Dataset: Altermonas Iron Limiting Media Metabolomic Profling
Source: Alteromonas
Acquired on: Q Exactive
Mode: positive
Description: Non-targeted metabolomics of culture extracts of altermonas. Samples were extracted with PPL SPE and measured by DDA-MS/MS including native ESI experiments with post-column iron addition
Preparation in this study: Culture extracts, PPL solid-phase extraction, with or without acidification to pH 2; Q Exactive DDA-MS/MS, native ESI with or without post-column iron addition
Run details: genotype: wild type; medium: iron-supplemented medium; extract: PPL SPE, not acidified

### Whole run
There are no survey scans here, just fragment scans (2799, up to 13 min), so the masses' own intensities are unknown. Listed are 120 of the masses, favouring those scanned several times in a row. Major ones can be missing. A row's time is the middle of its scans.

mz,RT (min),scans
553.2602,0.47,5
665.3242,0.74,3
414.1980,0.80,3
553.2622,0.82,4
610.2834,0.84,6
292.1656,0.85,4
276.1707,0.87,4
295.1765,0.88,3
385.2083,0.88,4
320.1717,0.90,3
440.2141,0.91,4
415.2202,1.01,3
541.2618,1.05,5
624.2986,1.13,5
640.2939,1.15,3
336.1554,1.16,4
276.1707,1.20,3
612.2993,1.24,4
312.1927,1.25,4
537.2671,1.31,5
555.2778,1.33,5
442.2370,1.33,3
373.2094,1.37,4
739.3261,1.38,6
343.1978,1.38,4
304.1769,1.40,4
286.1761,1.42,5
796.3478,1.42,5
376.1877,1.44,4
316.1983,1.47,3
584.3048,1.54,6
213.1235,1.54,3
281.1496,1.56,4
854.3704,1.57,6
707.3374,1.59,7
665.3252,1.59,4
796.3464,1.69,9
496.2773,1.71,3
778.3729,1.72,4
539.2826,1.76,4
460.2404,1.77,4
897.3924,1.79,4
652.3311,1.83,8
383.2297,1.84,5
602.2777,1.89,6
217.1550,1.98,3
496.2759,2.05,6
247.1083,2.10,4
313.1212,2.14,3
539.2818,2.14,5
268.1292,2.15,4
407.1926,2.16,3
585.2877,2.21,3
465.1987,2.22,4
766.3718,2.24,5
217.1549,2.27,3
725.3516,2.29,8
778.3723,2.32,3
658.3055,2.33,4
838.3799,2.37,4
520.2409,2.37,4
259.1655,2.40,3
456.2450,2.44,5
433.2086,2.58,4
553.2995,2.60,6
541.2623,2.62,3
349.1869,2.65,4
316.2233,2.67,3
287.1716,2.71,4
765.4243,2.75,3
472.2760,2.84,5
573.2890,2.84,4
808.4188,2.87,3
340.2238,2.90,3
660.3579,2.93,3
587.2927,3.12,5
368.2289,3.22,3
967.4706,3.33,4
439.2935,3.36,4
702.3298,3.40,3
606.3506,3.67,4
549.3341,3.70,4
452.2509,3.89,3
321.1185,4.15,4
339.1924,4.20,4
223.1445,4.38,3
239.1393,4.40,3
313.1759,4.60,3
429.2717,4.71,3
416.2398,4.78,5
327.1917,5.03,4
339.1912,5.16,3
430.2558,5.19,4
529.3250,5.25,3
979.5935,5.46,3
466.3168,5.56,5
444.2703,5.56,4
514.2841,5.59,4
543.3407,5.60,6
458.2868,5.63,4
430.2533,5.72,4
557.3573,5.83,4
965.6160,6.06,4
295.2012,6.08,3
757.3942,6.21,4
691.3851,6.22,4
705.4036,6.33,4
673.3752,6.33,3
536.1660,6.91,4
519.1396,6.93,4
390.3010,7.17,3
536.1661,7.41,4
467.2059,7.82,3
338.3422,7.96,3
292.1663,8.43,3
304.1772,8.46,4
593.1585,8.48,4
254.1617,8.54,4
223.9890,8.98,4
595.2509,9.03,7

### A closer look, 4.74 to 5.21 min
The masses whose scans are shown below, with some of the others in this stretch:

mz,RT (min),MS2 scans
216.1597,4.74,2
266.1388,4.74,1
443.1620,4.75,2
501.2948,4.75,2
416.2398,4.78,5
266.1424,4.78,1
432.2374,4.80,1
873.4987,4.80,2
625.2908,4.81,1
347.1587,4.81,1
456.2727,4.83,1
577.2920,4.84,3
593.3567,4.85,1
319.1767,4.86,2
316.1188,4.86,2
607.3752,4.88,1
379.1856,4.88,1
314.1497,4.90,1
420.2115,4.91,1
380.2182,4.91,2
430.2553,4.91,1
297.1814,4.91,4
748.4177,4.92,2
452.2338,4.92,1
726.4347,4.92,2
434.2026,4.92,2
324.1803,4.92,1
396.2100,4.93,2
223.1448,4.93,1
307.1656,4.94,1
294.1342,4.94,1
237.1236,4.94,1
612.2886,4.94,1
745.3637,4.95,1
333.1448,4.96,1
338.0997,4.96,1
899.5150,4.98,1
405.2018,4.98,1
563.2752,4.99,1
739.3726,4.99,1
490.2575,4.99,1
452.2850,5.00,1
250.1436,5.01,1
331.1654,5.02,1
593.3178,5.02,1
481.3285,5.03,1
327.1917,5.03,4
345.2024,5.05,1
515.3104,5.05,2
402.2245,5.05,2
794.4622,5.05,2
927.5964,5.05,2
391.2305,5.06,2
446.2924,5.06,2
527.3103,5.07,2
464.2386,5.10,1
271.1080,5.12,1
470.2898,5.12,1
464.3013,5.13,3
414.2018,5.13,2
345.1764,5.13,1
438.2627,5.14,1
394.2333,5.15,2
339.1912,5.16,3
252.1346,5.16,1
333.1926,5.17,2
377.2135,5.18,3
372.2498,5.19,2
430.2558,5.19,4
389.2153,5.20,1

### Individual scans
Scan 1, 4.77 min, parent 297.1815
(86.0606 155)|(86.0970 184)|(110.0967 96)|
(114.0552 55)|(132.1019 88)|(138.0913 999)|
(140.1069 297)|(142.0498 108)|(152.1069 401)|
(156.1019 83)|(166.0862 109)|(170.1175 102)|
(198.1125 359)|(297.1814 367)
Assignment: The ion is C15H25N2O4+.
Fragment ions:
86.0606 C4H8NO+
86.0970 C5H12N+
110.0967 C7H12N+
114.0552 C5H8NO2+
132.1019 C6H14NO2+
138.0913 C8H12NO+
140.1069 C8H14NO+
142.0498 C6H8NO3+
152.1069 C9H14NO+
156.1019 C8H14NO2+
166.0862 C9H12NO2+
170.1175 C9H16NO2+
198.1125 C10H16NO3+ (loss of C5H9NO)
297.1814 C15H25N2O4+ (precursor)

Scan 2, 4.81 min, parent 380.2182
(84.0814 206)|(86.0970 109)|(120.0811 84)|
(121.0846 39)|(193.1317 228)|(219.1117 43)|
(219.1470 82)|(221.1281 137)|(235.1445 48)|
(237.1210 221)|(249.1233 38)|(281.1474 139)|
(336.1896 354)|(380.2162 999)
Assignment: Ion formula probably C19H30N3O5+.
Structure candidates for C19H29N3O5 [M+H]+, most likely first:
Leu-Phe-Thr, CC(C)CC(N)C(=O)NC(Cc1ccccc1)C(=O)NC(C(=O)O)C(C)O 0.10
Thr-Phe-Ile, CCC(C)C(NC(=O)C(Cc1ccccc1)NC(=O)C(N)C(C)O)C(=O)O 0.10
Leu-Thr-Phe, CC(C)CC(N)C(=O)NC(C(=O)NC(Cc1ccccc1)C(=O)O)C(C)O 0.07
Thr-Phe-Leu, CC(C)CC(NC(=O)C(Cc1ccccc1)NC(=O)C(N)C(C)O)C(=O)O 0.06
CCC(C)C(NC(=O)C(O)CCN)C(=O)NC(Cc1ccccc1)C(=O)O 0.06
other 0.61
Fragment ions:
84.0814 C5H10N+
86.0970 C5H12N+
120.0811 C8H10N+
221.1281 C12H17N2O2+
235.1445 C13H19N2O2+
249.1233 C13H17N2O3+
380.2162 C19H30N3O5+ (precursor)

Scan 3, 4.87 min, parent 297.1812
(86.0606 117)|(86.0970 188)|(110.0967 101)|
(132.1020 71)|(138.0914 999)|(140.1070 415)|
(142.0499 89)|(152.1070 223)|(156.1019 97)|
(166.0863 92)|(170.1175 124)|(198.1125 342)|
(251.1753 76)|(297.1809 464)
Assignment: The ion is C15H25N2O4+.
Fragment ions:
86.0606 C4H8NO+
86.0970 C5H12N+
110.0967 C7H12N+
132.1020 C6H14NO2+
138.0914 C8H12NO+
140.1070 C8H14NO+
142.0499 C6H8NO3+
152.1070 C9H14NO+
156.1019 C8H14NO2+
166.0863 C9H12NO2+
170.1175 C9H16NO2+
198.1125 C10H16NO3+ (loss of C5H9NO)
251.1753 C14H23N2O2+ (loss of CH2O2)
297.1809 C15H25N2O4+ (precursor)

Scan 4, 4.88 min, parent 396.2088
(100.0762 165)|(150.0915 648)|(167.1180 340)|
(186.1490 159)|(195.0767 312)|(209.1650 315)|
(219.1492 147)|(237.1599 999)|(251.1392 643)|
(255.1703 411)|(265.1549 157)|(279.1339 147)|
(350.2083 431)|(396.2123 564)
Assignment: Low-mass fragments fit 100.0762 C5H10NO+.

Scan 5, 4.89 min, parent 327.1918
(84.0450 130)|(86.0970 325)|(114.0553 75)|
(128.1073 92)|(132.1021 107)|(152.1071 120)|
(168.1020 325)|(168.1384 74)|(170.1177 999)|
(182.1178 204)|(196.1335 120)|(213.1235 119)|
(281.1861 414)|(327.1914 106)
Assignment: Ion C16H27N2O5+, likely [M+H]+ of C16H26N2O5; structure open. Class: Carboxylic acids and derivatives.
Fragment ions:
84.0450 C4H6NO+
86.0970 C5H12N+
114.0553 C5H8NO2+
128.1073 C7H14NO+
132.1021 C6H14NO2+
152.1071 C9H14NO+
168.1020 C9H14NO2+
168.1384 C10H18NO+
170.1177 C9H16NO2+
182.1178 C10H16NO2+
196.1335 C11H18NO2+
213.1235 C10H17N2O3+
281.1861 C15H25N2O3+ (loss of CH2O2)
327.1914 C16H27N2O5+ (precursor)

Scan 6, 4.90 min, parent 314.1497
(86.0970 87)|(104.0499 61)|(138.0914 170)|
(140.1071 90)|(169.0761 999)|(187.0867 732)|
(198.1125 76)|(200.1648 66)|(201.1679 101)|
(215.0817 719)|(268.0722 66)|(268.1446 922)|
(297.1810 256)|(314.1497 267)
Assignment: Ion C17H20N3O3+, likely [M+H]+ of C17H19N3O3; structure open.
Fragment ions:
86.0970 C5H12N+
104.0499 C7H6N+
138.0914 C8H12NO+
140.1071 C8H14NO+
169.0761 C11H9N2+
187.0867 C11H11N2O+
198.1125 C10H16NO3+
215.0817 C12H11N2O2+ (loss of C5H9NO)
268.1446 C16H18N3O+ (loss of CH2O2)
314.1497 C17H20N3O3+ (precursor)

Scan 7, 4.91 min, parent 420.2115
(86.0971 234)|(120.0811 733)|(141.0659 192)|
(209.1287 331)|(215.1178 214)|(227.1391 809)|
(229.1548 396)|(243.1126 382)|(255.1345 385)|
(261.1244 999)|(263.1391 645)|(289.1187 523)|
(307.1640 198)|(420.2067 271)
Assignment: Ranked ion formulas (unconfirmed): C21H30N3O6+, score 0.26. Low-mass fragments fit 141.0659 C6H9N2O2+, 120.0811 C8H10N+, 86.0971 C5H12N+.

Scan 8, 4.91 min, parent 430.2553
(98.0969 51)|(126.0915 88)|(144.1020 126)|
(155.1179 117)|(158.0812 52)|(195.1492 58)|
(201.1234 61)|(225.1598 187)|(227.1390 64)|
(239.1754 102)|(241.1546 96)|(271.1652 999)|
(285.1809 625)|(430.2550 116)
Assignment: Ion C20H36N3O7+, likely [M+H]+ of C20H35N3O7; structure open.
Fragment ions:
98.0969 C6H12N+
126.0915 C7H12NO+
144.1020 C7H14NO2+
155.1179 C8H15N2O+
158.0812 C7H12NO3+
195.1492 C11H19N2O+
201.1234 C9H17N2O3+
225.1598 C12H21N2O2+
227.1390 C11H19N2O3+
239.1754 C13H23N2O2+
241.1546 C12H21N2O3+
271.1652 C13H23N2O4+
285.1809 C14H25N2O4+
430.2550 C20H36N3O7+ (precursor)

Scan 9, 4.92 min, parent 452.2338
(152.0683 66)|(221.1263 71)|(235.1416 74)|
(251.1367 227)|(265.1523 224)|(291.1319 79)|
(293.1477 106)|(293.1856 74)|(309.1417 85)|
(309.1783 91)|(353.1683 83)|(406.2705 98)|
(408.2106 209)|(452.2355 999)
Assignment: No annotation.

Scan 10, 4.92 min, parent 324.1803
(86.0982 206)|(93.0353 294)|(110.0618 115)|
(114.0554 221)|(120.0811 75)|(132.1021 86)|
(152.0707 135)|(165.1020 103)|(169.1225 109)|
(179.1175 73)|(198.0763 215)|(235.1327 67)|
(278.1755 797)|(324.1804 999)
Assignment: Ion formula probably C17H26NO5+.
Fragment ions:
114.0554 C5H8NO2+
120.0811 C8H10N+
132.1021 C6H14NO2+
152.0707 C8H10NO2+
169.1225 C10H17O2+
198.0763 C9H12NO4+
235.1327 C14H19O3+ (loss of C3H7NO2)
278.1755 C16H24NO3+ (loss of CH2O2)
324.1804 C17H26NO5+ (precursor)

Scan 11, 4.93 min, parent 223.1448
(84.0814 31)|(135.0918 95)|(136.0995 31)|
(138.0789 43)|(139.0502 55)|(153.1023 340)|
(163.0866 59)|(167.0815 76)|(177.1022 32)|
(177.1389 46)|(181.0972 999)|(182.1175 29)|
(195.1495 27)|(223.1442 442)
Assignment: The ion is C12H19N2O2+.
Fragment ions:
135.0918 C8H11N2+ (loss of C4H8O2)
139.0502 C6H7N2O2+ (loss of C6H12)
153.1023 C8H13N2O+ (loss of C4H6O)
163.0866 C9H11N2O+ (loss of C3H8O)
167.0815 C8H11N2O2+ (loss of C4H8)
177.1389 C11H17N2+ (loss of CH2O2)
181.0972 C9H13N2O2+ (loss of C3H6)
223.1442 C12H19N2O2+ (precursor)

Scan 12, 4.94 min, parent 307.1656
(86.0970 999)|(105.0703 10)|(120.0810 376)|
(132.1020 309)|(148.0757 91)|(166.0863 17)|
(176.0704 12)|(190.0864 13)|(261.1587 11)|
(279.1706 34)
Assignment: The ion is C16H23N2O4+.
Fragment ions:
86.0970 C5H12N+
120.0810 C8H10N+
132.1020 C6H14NO2+
148.0757 C9H10NO+

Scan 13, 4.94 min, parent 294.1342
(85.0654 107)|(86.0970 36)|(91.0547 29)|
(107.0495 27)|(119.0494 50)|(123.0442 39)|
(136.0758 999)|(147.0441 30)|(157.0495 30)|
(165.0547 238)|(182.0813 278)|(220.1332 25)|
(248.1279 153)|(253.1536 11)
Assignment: Ion C15H20NO5+, likely [M+H]+ of C15H19NO5; structure open. Class: Carboxylic acids and derivatives.
Fragment ions:
85.0654 C5H9O+
119.0494 C8H7O+
136.0758 C8H10NO+
165.0547 C9H9O3+
182.0813 C9H12NO3+
248.1279 C14H18NO3+ (loss of CH2O2)

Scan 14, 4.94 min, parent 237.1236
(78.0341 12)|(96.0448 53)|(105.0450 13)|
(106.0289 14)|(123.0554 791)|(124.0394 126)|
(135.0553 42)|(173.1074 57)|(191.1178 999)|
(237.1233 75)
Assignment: The ion is C12H17N2O3+. Class: Carboxylic acids and derivatives.
Fragment ions:
96.0448 C5H6NO+
123.0554 C6H7N2O+
124.0394 C6H6NO2+
135.0553 C7H7N2O+
173.1074 C11H13N2+ (loss of CH2O2 + H2O)
191.1178 C11H15N2O+ (loss of CH2O2)
237.1233 C12H17N2O3+ (precursor)

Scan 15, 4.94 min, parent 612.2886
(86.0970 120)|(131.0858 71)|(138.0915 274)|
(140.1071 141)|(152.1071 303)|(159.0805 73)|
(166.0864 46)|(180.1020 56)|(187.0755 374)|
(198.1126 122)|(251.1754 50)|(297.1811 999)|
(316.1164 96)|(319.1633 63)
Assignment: Low-mass fragments fit 131.0858 C10H11+, 86.0970 C5H12N+.

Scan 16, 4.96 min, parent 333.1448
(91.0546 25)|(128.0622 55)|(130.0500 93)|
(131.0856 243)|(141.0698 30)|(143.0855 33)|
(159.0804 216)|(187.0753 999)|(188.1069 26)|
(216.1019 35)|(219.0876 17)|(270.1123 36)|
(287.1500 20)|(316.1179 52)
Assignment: The ion is C17H21N2O5+. Class: Carboxylic acids and derivatives.
Fragment ions:
130.0500 C5H8NO3+
131.0856 C10H11+
159.0804 C11H11O+
187.0753 C12H11O2+
316.1179 C17H18NO5+ (loss of NH3)

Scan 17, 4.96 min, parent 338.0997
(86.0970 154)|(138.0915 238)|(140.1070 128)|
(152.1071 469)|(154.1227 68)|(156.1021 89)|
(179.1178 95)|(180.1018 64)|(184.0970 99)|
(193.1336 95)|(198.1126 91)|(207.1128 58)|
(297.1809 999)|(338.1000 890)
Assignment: The ion is C17H17NNaO5+. This ion alone may not settle the call.

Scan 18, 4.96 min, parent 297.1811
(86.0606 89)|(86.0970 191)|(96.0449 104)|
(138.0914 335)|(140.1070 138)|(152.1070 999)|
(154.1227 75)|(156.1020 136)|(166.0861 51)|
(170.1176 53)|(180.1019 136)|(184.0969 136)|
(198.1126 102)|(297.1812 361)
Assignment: The ion is C15H25N2O4+.
Fragment ions:
86.0606 C4H8NO+
86.0970 C5H12N+
96.0449 C5H6NO+
138.0914 C8H12NO+
140.1070 C8H14NO+
152.1070 C9H14NO+
154.1227 C9H16NO+
156.1020 C8H14NO2+
166.0861 C9H12NO2+
170.1176 C9H16NO2+
180.1019 C10H14NO2+
184.0969 C9H14NO3+
198.1126 C10H16NO3+ (loss of C5H9NO)
297.1812 C15H25N2O4+ (precursor)

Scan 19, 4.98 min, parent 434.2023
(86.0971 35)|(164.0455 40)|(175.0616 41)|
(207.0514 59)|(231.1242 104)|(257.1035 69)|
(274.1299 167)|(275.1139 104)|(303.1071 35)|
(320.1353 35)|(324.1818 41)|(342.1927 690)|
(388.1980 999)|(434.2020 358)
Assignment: Precursor loses CH2O2 to 388.1980, C8H13NO5 to 231.1242.

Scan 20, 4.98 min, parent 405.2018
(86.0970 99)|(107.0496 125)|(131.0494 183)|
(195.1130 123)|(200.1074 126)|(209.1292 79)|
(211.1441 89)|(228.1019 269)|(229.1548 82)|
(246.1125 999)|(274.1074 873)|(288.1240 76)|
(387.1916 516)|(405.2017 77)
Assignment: Ion formula probably C21H29N2O6+.
Fragment ions:
86.0970 C5H12N+
107.0496 C7H7O+
131.0494 C9H7O+
195.1130 C10H15N2O2+
200.1074 C13H14NO+
209.1292 C11H17N2O2+
211.1441 C11H19N2O2+
228.1019 C14H14NO2+
229.1548 C11H21N2O3+
246.1125 C14H16NO3+
274.1074 C15H16NO4+
288.1240 C16H18NO4+
387.1916 C21H27N2O5+ (loss of H2O)
405.2017 C21H29N2O6+ (precursor)

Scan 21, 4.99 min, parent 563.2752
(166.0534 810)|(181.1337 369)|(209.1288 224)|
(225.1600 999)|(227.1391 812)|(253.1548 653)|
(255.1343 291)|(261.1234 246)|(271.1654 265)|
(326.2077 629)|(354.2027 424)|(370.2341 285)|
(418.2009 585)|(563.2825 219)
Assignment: Ranked ion formulas (unconfirmed): C32H39N2O7+, score 0.09.

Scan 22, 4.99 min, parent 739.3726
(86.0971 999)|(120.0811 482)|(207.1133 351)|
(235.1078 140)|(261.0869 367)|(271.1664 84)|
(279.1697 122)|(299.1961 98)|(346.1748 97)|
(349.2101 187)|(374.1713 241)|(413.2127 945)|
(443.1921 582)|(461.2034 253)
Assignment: Low-mass fragments fit 120.0811 C8H10N+, 86.0971 C5H12N+.

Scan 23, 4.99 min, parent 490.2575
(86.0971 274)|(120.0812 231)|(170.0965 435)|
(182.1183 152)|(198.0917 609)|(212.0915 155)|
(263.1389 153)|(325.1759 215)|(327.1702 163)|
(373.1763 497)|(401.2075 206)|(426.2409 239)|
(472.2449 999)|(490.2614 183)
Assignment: Ranked ion formulas (unconfirmed): C25H36N3O7+, score 0.11. Precursor loses H2O to 472.2449, CH2O2 + H2O to 426.2409. Low-mass fragments fit 170.0965 C12H12N+, 120.0812 C8H10N+, 86.0971 C5H12N+.

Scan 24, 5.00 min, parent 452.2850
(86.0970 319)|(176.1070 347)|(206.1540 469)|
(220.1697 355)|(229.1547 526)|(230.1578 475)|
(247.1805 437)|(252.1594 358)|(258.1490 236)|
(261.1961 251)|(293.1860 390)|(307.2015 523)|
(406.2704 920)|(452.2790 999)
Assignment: Low-mass fragments fit 86.0970 C5H12N+.

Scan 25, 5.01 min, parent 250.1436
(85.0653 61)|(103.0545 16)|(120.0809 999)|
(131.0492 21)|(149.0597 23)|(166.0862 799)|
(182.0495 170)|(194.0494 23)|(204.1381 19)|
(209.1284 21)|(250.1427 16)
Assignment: The ion is C14H20NO3+. Class: Carboxylic acids and derivatives.
Fragment ions:
85.0653 C5H9O+
120.0809 C8H10N+
166.0862 C9H12NO2+ (loss of C5H8O)
250.1427 C14H20NO3+ (precursor)

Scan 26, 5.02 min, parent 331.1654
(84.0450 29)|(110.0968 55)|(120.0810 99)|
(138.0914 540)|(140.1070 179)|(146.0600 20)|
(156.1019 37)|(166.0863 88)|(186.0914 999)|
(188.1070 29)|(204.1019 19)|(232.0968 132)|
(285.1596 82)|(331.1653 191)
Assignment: The ion is C18H23N2O4+. Class: Carboxylic acids and derivatives.
Fragment ions:
110.0968 C7H12N+
120.0810 C8H10N+
138.0914 C8H12NO+
140.1070 C8H14NO+
166.0863 C9H12NO2+
186.0914 C12H12NO+
232.0968 C13H14NO3+ (loss of C5H9NO)
285.1596 C17H21N2O2+ (loss of CH2O2)
331.1653 C18H23N2O4+ (precursor)

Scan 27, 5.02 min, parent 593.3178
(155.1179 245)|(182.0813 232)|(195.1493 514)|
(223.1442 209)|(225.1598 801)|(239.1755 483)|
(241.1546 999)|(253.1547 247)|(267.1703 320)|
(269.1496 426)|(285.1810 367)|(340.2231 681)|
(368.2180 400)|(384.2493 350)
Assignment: Ion formula probably C29H45N4O9+. This scan alone may not settle the call.
Fragment ions:
155.1179 C8H15N2O+
182.0813 C9H12NO3+
195.1493 C11H19N2O+
223.1442 C12H19N2O2+
225.1598 C12H21N2O2+
239.1755 C13H23N2O2+
241.1546 C12H21N2O3+
253.1547 C13H21N2O3+
267.1703 C14H23N2O3+
269.1496 C13H21N2O4+
285.1810 C14H25N2O4+
340.2231 C17H30N3O4+
368.2180 C18H30N3O5+
384.2493 C19H34N3O5+

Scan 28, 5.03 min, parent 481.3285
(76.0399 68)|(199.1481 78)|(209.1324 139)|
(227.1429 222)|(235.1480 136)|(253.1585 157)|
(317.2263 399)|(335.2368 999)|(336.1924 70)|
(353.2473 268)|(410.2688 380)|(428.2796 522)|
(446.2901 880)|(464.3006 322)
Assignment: [M+NH4]+ of C26H41NO6; best candidate, uncertain: 7-oxo-glycodeoxycholate, CC(CCC(=O)NCC(=O)O)C1CCC2C3C(=O)CC4CC(O)CCC4(C)C3CC(O)C12C. Class: Steroids and steroid derivatives.
Structure candidates for C26H41NO6 [M+NH4]+, most likely first:
7-oxo-glycodeoxycholate, CC(CCC(=O)NCC(=O)O)C1CCC2C3C(=O)CC4CC(O)CCC4(C)C3CC(O)C12C 0.61
other 0.39
Fragment ions:
76.0399 C2H6NO2+
199.1481 C15H19+
209.1324 C16H17+
227.1429 C16H19O+
235.1480 C18H19+
253.1585 C18H21O+
317.2263 C24H29+
335.2368 C24H31O+
353.2473 C24H33O2+
410.2688 C26H36NO3+
428.2796 C26H38NO4+ (loss of 2 H2O + NH3)
446.2901 C26H40NO5+ (loss of H2O + NH3)
464.3006 C26H42NO6+ (loss of NH3)

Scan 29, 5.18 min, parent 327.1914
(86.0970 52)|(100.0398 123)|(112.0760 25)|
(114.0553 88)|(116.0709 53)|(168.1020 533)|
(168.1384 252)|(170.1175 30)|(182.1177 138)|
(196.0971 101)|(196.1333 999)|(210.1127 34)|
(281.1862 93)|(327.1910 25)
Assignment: Ion C16H27N2O5+, likely [M+H]+ of C16H26N2O5; structure open.
Fragment ions:
86.0970 C5H12N+
100.0398 C4H6NO2+
114.0553 C5H8NO2+
116.0709 C5H10NO2+
168.1020 C9H14NO2+
168.1384 C10H18NO+
182.1177 C10H16NO2+
196.0971 C10H14NO3+
196.1333 C11H18NO2+
281.1862 C15H25N2O3+ (loss of CH2O2)
327.1910 C16H27N2O5+ (precursor)

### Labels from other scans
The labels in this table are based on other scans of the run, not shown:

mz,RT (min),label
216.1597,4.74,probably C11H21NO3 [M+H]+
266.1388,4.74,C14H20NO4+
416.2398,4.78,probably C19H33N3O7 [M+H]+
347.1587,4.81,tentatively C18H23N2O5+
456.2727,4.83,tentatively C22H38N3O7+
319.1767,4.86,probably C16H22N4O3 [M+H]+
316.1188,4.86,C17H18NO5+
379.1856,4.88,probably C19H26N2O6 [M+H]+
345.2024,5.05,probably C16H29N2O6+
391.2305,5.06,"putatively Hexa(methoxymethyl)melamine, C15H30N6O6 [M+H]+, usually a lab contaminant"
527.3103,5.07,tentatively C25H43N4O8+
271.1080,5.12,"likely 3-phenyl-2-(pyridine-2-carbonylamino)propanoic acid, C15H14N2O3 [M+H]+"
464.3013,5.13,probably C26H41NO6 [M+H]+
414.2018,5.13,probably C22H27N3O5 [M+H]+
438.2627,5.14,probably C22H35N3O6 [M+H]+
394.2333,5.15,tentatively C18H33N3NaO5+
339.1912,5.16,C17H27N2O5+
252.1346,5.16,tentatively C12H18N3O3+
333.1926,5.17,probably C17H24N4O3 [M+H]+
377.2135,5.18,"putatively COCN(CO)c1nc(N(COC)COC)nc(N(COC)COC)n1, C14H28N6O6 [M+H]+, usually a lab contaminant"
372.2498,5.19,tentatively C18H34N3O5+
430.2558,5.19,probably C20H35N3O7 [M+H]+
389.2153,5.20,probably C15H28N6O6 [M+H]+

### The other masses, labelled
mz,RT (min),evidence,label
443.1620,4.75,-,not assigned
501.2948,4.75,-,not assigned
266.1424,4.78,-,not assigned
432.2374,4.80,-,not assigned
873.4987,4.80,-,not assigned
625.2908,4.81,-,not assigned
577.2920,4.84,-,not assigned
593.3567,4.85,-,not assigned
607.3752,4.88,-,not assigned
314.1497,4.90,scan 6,probably C17H19N3O3 [M+H]+
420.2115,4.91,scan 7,not assigned
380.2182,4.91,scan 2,tentatively C19H30N3O5+
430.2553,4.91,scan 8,probably C20H35N3O7 [M+H]+
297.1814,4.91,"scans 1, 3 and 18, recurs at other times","C15H25N2O4+ (perhaps background, or a peak's tail)"
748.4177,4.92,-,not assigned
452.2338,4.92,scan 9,not assigned
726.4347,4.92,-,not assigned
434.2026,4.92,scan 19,not assigned
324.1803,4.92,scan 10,tentatively C17H26NO5+
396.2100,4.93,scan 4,not assigned
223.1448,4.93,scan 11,C12H19N2O2+
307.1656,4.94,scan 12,C16H23N2O4+
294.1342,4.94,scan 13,probably C15H19NO5 [M+H]+
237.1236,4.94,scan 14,C12H17N2O3+
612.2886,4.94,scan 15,not assigned
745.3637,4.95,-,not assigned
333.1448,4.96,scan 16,C17H21N2O5+
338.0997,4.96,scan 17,probably C17H17NNaO5+
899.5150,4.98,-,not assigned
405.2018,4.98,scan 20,tentatively C21H29N2O6+
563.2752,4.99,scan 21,not assigned
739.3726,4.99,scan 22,not assigned
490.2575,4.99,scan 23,not assigned
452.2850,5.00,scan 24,not assigned
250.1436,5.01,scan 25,C14H20NO3+
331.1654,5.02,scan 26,C18H23N2O4+
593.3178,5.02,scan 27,tentatively C29H45N4O9+
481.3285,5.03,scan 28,"tentatively 7-oxo-glycodeoxycholate, C26H41NO6 [M+NH4]+"
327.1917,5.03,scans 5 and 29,probably C16H26N2O5 [M+H]+
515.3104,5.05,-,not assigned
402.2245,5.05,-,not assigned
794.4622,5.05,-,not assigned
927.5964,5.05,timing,probably [2M+H]+ of the molecule that gives 481.3285 (tentatively 7-oxo-glycodeoxycholate)
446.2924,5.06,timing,probably [M+H-H2O]+ of the molecule that gives 481.3285 (tentatively 7-oxo-glycodeoxycholate)
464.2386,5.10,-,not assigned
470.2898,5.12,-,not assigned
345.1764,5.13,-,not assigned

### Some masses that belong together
- At 5.03 min, 3 masses probably come from one molecule, tentatively 7-oxo-glycodeoxycholate (C26H41NO6): 481.3285 [M+NH4]+, 446.2924 [M+H-H2O]+ and 927.5964 [2M+H]+.